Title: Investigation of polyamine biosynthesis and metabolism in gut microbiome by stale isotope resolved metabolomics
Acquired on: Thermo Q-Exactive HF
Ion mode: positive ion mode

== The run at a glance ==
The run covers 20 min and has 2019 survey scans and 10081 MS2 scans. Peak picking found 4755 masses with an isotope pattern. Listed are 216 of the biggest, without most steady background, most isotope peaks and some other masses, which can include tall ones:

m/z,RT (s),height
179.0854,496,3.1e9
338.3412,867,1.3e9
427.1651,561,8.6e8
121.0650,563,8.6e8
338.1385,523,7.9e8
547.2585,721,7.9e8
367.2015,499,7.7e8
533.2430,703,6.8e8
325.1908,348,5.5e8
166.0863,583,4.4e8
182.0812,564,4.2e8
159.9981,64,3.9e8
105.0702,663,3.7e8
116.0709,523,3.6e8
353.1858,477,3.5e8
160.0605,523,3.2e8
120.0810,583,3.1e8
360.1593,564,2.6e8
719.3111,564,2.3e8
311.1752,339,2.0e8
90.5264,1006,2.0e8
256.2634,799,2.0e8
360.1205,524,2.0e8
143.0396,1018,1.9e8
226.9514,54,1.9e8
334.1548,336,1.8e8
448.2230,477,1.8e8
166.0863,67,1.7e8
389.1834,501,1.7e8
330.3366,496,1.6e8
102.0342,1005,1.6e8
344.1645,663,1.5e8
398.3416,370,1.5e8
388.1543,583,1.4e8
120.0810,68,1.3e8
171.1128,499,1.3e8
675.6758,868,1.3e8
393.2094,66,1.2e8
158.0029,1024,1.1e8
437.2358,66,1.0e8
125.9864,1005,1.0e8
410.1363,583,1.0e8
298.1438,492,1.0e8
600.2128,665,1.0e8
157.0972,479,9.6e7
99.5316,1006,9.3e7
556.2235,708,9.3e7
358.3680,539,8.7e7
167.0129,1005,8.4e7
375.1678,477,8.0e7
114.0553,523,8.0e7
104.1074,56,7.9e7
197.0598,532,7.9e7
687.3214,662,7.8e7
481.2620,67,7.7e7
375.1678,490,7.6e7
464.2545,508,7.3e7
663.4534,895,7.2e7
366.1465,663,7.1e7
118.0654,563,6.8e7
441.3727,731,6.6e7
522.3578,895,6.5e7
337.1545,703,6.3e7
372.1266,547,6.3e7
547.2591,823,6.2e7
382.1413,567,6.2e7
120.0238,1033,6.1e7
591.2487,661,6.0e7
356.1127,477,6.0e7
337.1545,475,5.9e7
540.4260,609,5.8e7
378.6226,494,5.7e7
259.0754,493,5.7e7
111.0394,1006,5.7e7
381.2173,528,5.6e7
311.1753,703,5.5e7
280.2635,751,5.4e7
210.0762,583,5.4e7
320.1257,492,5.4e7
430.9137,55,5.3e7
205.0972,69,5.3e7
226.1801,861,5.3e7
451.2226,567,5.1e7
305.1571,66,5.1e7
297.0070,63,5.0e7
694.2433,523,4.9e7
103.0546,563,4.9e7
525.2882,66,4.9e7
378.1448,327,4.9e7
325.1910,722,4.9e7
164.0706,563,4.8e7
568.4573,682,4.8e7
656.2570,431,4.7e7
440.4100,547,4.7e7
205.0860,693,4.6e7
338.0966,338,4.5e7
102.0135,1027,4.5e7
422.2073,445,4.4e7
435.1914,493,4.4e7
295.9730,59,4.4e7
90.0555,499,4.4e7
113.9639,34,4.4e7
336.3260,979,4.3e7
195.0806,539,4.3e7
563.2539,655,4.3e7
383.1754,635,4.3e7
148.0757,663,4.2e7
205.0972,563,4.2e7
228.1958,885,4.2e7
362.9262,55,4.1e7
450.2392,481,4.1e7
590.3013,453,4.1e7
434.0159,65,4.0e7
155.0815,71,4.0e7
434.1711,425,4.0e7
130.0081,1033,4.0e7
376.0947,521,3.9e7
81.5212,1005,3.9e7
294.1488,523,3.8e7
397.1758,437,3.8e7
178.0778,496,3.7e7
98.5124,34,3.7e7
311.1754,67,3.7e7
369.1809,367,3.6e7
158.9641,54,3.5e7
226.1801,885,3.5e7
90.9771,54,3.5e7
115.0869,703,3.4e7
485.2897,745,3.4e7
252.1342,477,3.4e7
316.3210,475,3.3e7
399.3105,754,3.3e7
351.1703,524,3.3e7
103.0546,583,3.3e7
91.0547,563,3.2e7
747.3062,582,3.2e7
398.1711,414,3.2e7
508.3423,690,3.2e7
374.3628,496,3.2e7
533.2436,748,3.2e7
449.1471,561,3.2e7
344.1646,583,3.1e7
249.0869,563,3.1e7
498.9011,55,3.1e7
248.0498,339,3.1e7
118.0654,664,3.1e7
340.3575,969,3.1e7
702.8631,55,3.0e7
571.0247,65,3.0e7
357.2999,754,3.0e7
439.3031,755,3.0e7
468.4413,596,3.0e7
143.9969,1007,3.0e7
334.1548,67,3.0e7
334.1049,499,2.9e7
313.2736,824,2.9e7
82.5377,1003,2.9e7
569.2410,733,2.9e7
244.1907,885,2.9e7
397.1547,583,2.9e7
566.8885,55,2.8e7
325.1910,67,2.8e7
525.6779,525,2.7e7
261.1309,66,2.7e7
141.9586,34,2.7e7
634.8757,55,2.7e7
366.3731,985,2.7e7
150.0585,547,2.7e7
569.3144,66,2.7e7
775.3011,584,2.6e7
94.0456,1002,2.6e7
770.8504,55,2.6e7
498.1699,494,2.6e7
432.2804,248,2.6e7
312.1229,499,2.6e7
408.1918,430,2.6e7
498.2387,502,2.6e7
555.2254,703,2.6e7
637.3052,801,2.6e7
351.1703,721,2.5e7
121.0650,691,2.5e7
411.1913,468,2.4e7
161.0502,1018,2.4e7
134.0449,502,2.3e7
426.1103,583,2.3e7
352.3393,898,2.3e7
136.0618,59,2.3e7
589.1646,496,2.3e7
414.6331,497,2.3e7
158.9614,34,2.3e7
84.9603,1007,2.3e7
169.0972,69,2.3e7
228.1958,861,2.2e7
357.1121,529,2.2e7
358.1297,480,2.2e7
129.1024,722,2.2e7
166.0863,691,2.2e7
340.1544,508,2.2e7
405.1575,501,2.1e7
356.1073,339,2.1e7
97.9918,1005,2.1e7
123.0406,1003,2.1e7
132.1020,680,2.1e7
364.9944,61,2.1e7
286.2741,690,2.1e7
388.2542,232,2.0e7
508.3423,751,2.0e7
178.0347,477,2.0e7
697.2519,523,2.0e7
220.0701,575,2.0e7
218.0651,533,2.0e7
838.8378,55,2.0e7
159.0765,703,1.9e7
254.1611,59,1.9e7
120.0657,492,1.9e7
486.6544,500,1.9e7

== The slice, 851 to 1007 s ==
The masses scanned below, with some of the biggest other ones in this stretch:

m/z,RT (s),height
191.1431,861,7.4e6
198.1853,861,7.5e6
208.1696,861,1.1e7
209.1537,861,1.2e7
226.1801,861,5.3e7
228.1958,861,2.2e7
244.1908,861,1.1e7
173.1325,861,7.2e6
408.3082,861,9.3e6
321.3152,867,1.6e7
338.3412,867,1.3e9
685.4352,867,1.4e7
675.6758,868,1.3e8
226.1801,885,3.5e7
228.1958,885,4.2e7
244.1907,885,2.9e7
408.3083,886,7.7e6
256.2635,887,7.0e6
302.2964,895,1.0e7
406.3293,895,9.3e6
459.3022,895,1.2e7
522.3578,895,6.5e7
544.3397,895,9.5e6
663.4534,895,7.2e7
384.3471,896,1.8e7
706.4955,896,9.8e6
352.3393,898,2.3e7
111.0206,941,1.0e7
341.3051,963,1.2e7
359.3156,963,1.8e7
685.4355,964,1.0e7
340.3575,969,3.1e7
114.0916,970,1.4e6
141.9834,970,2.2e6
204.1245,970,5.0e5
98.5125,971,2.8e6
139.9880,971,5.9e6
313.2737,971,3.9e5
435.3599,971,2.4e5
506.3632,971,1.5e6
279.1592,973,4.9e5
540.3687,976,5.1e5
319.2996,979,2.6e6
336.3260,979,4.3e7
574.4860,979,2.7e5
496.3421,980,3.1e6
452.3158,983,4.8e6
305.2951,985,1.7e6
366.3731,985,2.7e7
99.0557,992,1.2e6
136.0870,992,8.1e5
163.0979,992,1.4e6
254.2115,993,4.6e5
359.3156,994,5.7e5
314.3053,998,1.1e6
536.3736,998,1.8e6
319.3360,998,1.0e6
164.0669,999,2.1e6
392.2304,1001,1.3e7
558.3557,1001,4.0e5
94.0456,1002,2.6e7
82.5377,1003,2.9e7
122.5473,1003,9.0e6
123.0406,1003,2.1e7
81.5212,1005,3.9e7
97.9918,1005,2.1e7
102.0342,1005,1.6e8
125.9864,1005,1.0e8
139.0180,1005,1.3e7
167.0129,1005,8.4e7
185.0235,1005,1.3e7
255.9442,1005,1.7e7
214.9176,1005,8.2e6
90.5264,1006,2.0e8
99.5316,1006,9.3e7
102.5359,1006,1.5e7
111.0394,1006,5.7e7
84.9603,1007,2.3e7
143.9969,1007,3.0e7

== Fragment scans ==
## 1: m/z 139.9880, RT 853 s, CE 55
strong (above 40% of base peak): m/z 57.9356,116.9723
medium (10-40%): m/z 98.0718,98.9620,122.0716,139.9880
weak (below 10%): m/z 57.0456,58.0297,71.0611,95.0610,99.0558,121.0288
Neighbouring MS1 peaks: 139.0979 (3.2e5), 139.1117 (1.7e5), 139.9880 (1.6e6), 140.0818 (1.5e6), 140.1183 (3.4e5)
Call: Likely inorganic or metal-containing ion. This scan alone may not settle the call. The spectrum may be mixed.

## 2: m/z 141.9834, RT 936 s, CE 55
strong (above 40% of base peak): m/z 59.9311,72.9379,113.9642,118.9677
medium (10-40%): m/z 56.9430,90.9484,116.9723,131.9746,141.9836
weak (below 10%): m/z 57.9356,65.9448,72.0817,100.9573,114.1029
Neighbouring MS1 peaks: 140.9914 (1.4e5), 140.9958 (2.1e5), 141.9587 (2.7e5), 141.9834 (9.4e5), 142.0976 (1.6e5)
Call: Likely inorganic or metal-containing ion.

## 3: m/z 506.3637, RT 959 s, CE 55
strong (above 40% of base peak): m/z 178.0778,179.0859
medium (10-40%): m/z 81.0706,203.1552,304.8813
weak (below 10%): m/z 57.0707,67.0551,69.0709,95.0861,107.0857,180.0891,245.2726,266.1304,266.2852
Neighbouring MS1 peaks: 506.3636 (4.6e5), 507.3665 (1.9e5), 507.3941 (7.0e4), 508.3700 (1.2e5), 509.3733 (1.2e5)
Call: Best ion formula, uncertain: C33H48NO3+.
Peak assignments:
- 57.0707 C4H9+
- 67.0551 C5H7+
- 69.0709 C5H9+
- 81.0706 C6H9+
- 95.0861 C7H11+
- 107.0857 C8H11+
- 178.0778 C14H10+•
- 179.0859 C14H11+
- 266.2852 C18H36N+

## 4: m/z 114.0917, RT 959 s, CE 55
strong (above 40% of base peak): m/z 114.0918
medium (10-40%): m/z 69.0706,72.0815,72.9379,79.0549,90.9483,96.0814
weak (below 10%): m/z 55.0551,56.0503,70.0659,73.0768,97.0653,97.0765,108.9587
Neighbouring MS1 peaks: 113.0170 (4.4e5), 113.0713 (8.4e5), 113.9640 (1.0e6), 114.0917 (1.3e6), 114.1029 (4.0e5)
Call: Composition C6H12NO+; not identified further. The spectrum may be mixed.
Peak assignments:
- 55.0551 C4H7+
- 56.0503 C3H6N+
- 69.0706 C5H9+
- 70.0659 C4H8N+
- 72.0815 C4H10N+
- 79.0549 C6H7+
- 96.0814 C6H10N+
- 97.0653 C6H9O+
- 114.0918 C6H12NO+ (precursor)

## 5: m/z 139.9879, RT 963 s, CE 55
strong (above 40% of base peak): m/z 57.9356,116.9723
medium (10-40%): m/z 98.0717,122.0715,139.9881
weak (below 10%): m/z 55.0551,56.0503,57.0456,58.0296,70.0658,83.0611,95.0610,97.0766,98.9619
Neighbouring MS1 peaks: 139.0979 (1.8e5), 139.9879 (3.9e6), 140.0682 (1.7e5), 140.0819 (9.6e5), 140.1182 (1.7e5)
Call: Likely nickel adduct ion: NiC4H6N2+.

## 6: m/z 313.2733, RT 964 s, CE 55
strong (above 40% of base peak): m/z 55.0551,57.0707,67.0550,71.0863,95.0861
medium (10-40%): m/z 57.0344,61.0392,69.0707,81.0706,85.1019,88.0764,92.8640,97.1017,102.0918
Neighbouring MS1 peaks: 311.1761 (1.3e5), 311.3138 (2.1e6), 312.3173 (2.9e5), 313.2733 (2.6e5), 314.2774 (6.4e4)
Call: Probably MG 16:0, C19H38O4, as [M+H-H2O]+.
Peak assignments:
- 55.0551 C4H7+
- 57.0344 C3H5O+
- 57.0707 C4H9+
- 67.0550 C5H7+
- 69.0707 C5H9+
- 71.0863 C5H11+
- 81.0706 C6H9+
- 85.1019 C6H13+
- 95.0861 C7H11+
- 97.1017 C7H13+

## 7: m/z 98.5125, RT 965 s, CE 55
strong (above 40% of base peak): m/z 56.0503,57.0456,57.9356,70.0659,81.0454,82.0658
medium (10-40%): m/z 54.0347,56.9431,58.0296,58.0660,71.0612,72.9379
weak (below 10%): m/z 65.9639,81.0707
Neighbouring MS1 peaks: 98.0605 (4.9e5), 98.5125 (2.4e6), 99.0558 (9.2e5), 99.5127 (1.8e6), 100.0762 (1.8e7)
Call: Unknown. The spectrum may be mixed.

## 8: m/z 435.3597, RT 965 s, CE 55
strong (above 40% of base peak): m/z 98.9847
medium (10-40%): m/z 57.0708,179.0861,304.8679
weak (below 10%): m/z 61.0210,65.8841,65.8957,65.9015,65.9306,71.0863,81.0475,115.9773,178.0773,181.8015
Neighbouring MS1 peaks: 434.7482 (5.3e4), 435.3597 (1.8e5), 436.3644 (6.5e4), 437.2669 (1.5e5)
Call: [M+H]+ of C24H51O4P; probably Tris(2-ethylhexyl)phosphate, CCCCC(CC)COP(=O)(OCC(CC)CCCC)OCC(CC)CCCC or a near isomer. Likely class: Organic phosphoric acids and derivatives.
Peak assignments:
- 57.0708 C4H9+
- 71.0863 C5H11+
- 98.9847 H4O4P+
Chance of each structure for C24H51O4P [M+H]+:
- Tris(2-ethylhexyl)phosphate, CCCCC(CC)COP(=O)(OCC(CC)CCCC)OCC(CC)CCCC: 0.39
- didodecyl hydrogen phosphate, CCCCCCCCCCCCOP(=O)(O)OCCCCCCCCCCCC: 0.04
- not listed: 0.57

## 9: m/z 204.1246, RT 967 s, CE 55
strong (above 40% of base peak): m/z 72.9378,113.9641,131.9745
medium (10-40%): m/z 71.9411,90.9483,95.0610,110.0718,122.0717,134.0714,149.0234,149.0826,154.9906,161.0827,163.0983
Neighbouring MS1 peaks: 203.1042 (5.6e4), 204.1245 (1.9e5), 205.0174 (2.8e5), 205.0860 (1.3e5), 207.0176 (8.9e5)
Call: Composition C10H14N5+; not identified further. This ion alone may not settle the call. Some main peaks are unassigned, so the spectrum may be mixed.

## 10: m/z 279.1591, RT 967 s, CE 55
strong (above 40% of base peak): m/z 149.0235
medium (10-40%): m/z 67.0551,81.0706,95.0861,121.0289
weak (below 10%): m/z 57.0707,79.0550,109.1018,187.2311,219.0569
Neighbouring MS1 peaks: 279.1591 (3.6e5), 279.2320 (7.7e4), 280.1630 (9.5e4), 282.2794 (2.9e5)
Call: Likely formula C16H22O4 ([M+H]+, ion C16H23O4+). Likely class: Benzene and substituted derivatives.
Peak assignments:
- 57.0707 C4H9+
- 67.0551 C5H7+
- 79.0550 C6H7+
- 81.0706 C6H9+
- 95.0861 C7H11+
- 109.1018 C8H13+
- 121.0289 C7H5O2+
- 149.0235 C8H5O3+

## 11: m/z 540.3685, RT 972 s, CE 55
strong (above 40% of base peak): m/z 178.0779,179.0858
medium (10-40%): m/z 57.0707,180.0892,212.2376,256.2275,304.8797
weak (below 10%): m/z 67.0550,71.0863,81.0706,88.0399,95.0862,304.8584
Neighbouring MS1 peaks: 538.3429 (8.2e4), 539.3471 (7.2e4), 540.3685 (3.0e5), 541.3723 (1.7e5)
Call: Formula candidates: C33H50NO5+, score 0.83. The first would be C33H49NO5 as [M+H]+. Under C33H50NO5+: peaks explained: 256.2275 C15H30NO2+, 212.2376 C14H30N+, 179.0858 C14H11+, 95.0862 C7H11+, 88.0399 C3H6NO2+, 81.0706 C6H9+, 71.0863 C5H11+, 67.0550 C5H7+, 57.0707 C4H9+.

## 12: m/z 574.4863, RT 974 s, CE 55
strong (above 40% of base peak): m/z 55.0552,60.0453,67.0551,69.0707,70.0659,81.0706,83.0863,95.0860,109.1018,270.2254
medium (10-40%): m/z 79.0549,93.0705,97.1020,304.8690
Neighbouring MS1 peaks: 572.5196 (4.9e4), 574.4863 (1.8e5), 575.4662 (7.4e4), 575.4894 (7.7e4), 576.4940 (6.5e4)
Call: By mass alone: 109.1018 C8H13+, 97.1020 C7H13+, 95.0860 C7H11+, 93.0705 C7H9+, 83.0863 C6H11+, 81.0706 C6H9+, 79.0549 C6H7+.

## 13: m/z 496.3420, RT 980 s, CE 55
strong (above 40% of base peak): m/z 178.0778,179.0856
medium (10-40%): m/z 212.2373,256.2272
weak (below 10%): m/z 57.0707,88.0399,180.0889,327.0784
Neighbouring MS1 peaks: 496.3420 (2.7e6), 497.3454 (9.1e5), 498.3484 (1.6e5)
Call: Likely formula C31H45NO4 ([M+H]+, ion C31H46NO4+). Likely class: Fluorenes.
Peak assignments:
- 57.0707 C4H9+
- 88.0399 C3H6NO2+
- 178.0778 C14H10+•
- 179.0856 C14H11+
- 212.2373 C14H30N+
- 256.2272 C15H30NO2+

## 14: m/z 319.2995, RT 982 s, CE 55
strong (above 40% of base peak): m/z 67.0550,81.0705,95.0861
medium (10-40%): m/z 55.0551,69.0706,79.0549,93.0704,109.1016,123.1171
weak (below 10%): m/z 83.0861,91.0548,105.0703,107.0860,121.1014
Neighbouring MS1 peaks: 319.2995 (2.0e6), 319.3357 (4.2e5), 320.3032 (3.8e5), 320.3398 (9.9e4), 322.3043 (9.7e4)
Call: Composition C22H39O+; not identified further. Likely class: Fatty Acyls.
Peak assignments:
- 55.0551 C4H7+
- 67.0550 C5H7+
- 69.0706 C5H9+
- 79.0549 C6H7+
- 81.0705 C6H9+
- 83.0861 C6H11+
- 91.0548 C7H7+
- 93.0704 C7H9+
- 95.0861 C7H11+
- 105.0703 C8H9+
- 107.0860 C8H11+
- 109.1016 C8H13+
- 121.1014 C9H13+
- 123.1171 C9H15+

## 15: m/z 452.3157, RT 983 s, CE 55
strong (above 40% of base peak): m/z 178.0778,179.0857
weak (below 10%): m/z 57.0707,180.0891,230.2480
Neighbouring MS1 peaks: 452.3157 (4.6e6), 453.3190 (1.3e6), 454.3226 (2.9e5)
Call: Composition C29H42NO3+; not identified further. Likely class: Fluorenes.
Peak assignments:
- 57.0707 C4H9+
- 178.0778 C14H10+•
- 179.0857 C14H11+
- 230.2480 C14H32NO+

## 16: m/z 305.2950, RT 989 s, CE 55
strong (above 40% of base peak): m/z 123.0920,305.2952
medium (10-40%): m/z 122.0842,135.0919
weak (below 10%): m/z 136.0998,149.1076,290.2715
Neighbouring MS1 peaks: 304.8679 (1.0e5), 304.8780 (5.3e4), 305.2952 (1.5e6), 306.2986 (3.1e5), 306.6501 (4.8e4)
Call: Best ion formula, uncertain: C20H37N2+.
Peak assignments:
- 122.0842 C7H10N2+•
- 123.0920 C7H11N2+
- 135.0919 C8H11N2+
- 149.1076 C9H13N2+
- 305.2952 C20H37N2+ (precursor)

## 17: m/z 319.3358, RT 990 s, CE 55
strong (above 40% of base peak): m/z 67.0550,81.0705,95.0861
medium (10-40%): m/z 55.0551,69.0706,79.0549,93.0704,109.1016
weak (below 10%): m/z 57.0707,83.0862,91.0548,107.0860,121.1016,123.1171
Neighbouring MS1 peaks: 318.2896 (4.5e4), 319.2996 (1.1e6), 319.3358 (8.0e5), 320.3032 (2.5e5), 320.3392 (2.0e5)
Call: Composition C23H43+; not identified further.
Peak assignments:
- 55.0551 C4H7+
- 57.0707 C4H9+
- 67.0550 C5H7+
- 69.0706 C5H9+
- 79.0549 C6H7+
- 81.0705 C6H9+
- 83.0862 C6H11+
- 93.0704 C7H9+
- 95.0861 C7H11+
- 107.0860 C8H11+
- 109.1016 C8H13+
- 121.1016 C9H13+
- 123.1171 C9H15+

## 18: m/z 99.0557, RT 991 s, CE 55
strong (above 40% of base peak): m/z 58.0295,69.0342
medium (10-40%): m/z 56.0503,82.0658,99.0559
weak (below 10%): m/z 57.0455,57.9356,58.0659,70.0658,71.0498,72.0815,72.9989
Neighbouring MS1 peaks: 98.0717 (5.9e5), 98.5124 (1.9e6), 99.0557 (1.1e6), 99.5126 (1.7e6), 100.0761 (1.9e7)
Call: Best ion formula, uncertain: C4H7N2O+. The spectrum may be mixed.
Peak assignments:
- 56.0503 C3H6N+
- 57.0455 C2H5N2+
- 58.0295 C2H4NO+
- 99.0559 C4H7N2O+ (precursor)

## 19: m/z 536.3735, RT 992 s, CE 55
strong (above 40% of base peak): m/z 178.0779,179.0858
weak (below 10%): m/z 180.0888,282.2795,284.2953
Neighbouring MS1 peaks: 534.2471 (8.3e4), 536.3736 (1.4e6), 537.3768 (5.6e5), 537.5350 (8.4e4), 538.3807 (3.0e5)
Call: Formula candidates: C34H50NO4+, score 0.82. Under C34H50NO4+: peaks explained: 284.2953 C18H38NO+, 282.2795 C18H36NO+, 179.0858 C14H11+.

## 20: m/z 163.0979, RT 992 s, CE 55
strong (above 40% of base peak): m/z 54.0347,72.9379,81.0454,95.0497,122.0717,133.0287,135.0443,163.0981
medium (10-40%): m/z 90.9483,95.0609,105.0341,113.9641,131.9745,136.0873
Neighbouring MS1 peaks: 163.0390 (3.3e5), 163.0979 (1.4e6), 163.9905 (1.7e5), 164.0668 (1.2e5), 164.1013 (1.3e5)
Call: Composition C8H11N4+; not identified further.
Peak assignments:
- 54.0347 C3H4N+
- 81.0454 C4H5N2+
- 95.0609 C5H7N2+
- 122.0717 C6H8N3+
- 136.0873 C7H10N3+
- 163.0981 C8H11N4+ (precursor)

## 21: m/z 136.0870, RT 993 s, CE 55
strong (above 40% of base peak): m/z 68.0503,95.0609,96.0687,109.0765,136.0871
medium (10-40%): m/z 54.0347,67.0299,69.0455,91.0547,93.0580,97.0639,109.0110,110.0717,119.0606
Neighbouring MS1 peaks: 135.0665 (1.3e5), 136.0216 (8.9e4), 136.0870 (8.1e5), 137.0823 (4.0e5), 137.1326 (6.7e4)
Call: Composition C7H10N3+; not identified further.
Peak assignments:
- 54.0347 C3H4N+
- 67.0299 C3H3N2+
- 68.0503 C4H6N+
- 69.0455 C3H5N2+
- 93.0580 C6H7N+•
- 95.0609 C5H7N2+
- 109.0765 C6H9N2+
- 110.0717 C5H8N3+
- 119.0606 C7H7N2+
- 136.0871 C7H10N3+ (precursor)

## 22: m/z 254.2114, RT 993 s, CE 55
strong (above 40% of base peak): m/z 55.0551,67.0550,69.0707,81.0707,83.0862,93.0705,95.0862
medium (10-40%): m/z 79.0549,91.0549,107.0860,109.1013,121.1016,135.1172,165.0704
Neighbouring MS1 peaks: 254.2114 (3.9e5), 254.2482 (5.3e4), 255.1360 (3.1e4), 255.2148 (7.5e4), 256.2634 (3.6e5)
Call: Composition C15H28NO2+; not identified further.
Peak assignments:
- 55.0551 C4H7+
- 67.0550 C5H7+
- 69.0707 C5H9+
- 79.0549 C6H7+
- 81.0707 C6H9+
- 83.0862 C6H11+
- 91.0549 C7H7+
- 93.0705 C7H9+
- 95.0862 C7H11+
- 107.0860 C8H11+
- 109.1013 C8H13+
- 121.1016 C9H13+
- 135.1172 C10H15+

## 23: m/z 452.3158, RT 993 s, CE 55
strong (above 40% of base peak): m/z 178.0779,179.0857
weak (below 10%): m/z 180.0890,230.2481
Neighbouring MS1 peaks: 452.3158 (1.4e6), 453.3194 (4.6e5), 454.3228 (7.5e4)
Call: Composition C29H42NO3+; not identified further. Likely class: Fluorenes.
Peak assignments:
- 178.0779 C14H10+•
- 179.0857 C14H11+
- 230.2481 C14H32NO+

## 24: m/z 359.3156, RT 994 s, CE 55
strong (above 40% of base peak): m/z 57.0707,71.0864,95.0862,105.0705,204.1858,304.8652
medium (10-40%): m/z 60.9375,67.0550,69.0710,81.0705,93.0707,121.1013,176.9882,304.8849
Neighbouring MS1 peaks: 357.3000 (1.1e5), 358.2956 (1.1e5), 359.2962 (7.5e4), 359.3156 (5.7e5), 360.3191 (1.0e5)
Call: Composition C21H43O4+; not identified further.
Peak assignments:
- 57.0707 C4H9+
- 67.0550 C5H7+
- 69.0710 C5H9+
- 71.0864 C5H11+
- 81.0705 C6H9+
- 93.0707 C7H9+
- 95.0862 C7H11+
- 105.0705 C8H9+
- 121.1013 C9H13+

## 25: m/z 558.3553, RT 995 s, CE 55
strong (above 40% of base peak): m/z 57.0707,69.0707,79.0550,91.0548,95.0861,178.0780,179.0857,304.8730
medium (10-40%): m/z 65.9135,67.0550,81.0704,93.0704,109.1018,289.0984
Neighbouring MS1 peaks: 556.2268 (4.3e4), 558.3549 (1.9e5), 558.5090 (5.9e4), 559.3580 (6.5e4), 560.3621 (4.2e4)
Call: By mass alone: 109.1018 C8H13+, 95.0861 C7H11+, 93.0704 C7H9+, 91.0548 C7H7+, 81.0704 C6H9+, 79.0550 C6H7+, 67.0550 C5H7+.

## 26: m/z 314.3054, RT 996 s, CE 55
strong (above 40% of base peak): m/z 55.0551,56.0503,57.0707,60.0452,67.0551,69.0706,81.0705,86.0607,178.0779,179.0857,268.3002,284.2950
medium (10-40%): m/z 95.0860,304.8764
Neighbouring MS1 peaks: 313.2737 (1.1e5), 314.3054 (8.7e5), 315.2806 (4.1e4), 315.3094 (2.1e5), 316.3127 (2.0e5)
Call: Composition C19H40NO2+; not identified further.
Peak assignments:
- 55.0551 C4H7+
- 56.0503 C3H6N+
- 57.0707 C4H9+
- 60.0452 C2H6NO+
- 67.0551 C5H7+
- 69.0706 C5H9+
- 81.0705 C6H9+
- 86.0607 C4H8NO+
- 95.0860 C7H11+
- 268.3002 C18H38N+
- 284.2950 C18H38NO+

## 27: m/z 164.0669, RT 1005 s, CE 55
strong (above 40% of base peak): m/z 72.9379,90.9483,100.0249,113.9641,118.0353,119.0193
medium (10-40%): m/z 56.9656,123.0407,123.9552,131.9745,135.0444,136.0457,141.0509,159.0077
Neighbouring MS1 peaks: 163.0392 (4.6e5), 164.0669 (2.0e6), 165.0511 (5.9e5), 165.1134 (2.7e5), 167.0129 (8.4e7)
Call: No annotation.

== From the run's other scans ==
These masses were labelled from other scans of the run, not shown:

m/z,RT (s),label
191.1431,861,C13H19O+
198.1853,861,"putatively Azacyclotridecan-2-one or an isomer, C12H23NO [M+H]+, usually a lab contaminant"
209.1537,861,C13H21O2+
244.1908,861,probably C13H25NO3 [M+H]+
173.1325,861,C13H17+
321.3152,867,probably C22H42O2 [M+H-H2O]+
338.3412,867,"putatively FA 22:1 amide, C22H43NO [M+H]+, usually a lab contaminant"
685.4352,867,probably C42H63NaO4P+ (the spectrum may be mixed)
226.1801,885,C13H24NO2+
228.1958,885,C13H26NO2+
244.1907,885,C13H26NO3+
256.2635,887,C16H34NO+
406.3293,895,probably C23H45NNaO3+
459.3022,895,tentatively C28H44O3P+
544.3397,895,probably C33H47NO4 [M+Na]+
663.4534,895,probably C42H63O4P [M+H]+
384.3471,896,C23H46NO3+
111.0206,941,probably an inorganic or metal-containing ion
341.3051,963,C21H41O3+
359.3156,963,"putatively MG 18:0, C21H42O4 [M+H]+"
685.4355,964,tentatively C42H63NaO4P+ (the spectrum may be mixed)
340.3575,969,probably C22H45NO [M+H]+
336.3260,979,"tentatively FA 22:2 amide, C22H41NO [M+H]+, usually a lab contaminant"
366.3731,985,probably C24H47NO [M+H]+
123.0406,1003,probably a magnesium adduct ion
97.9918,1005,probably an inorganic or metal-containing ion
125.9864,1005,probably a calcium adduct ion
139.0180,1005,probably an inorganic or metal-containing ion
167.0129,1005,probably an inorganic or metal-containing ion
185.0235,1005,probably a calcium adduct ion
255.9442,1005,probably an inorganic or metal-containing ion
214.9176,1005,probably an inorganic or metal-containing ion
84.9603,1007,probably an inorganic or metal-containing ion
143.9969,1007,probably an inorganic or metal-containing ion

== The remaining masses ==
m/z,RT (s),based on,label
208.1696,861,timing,probably [M+H-2H2O]+ of the molecule that gives 244.1908 (C13H25NO3)
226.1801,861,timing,probably [M+H-H2O]+ of the molecule that gives 244.1908 (C13H25NO3)
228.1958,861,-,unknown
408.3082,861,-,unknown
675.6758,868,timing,"probably [2M+H]+ of the molecule that gives 338.3412 (putatively FA 22:1 amide), usually a lab contaminant"
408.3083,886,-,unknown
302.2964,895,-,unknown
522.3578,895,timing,probably [M+H]+ of the molecule that gives 544.3397 (C33H47NO4)
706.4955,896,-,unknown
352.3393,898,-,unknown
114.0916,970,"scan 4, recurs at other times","C6H12NO+ (the spectrum may be mixed) (perhaps background, or a peak's tail)"
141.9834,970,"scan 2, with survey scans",probably an isotope peak of 139.9880
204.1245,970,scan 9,probably C10H14N5+ (the spectrum may be mixed)
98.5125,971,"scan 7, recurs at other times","unknown (perhaps background, or a peak's tail)"
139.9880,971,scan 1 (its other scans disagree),probably an inorganic or metal-containing ion
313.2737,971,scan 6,"likely MG 16:0, C19H38O4 [M+H-H2O]+"
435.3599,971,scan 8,"likely Tris(2-ethylhexyl)phosphate or an isomer, C24H51O4P [M+H]+, usually a lab contaminant"
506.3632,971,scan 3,tentatively C33H48NO3+
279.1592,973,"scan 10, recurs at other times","probably C16H22O4 [M+H]+ (perhaps background, or a peak's tail)"
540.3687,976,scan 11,unknown
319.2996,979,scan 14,C22H39O+
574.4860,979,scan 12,unknown
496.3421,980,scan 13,probably C31H45NO4 [M+H]+
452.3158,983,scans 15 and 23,C29H42NO3+
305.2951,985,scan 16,tentatively C20H37N2+
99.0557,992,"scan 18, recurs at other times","tentatively C4H7N2O+ (the spectrum may be mixed) (perhaps background, or a peak's tail)"
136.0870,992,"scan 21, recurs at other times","C7H10N3+ (perhaps background, or a peak's tail)"
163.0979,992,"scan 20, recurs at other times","C8H11N4+ (perhaps background, or a peak's tail)"
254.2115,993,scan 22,C15H28NO2+
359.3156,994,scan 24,C21H43O4+
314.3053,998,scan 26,C19H40NO2+
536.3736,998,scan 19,unknown
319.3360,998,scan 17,C23H43+
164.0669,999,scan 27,unknown
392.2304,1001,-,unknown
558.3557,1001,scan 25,unknown
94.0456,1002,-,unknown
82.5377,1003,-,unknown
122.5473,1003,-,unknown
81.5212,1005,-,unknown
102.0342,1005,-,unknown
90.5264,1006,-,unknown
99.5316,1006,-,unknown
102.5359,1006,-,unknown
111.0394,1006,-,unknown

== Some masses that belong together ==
- At 861 s, 3 masses probably come from one molecule, C13H25NO3: 244.1908 [M+H]+, 226.1801 [M+H-H2O]+ and 208.1696 [M+H-2H2O]+.
- At 867 s, 2 masses probably come from one molecule, putatively FA 22:1 amide (C22H43NO), usually a lab contaminant: 338.3412 [M+H]+ and 675.6758 [2M+H]+.
- At 895 s, 2 masses probably come from one molecule, C33H47NO4: 544.3397 [M+Na]+ and 522.3578 [M+H]+.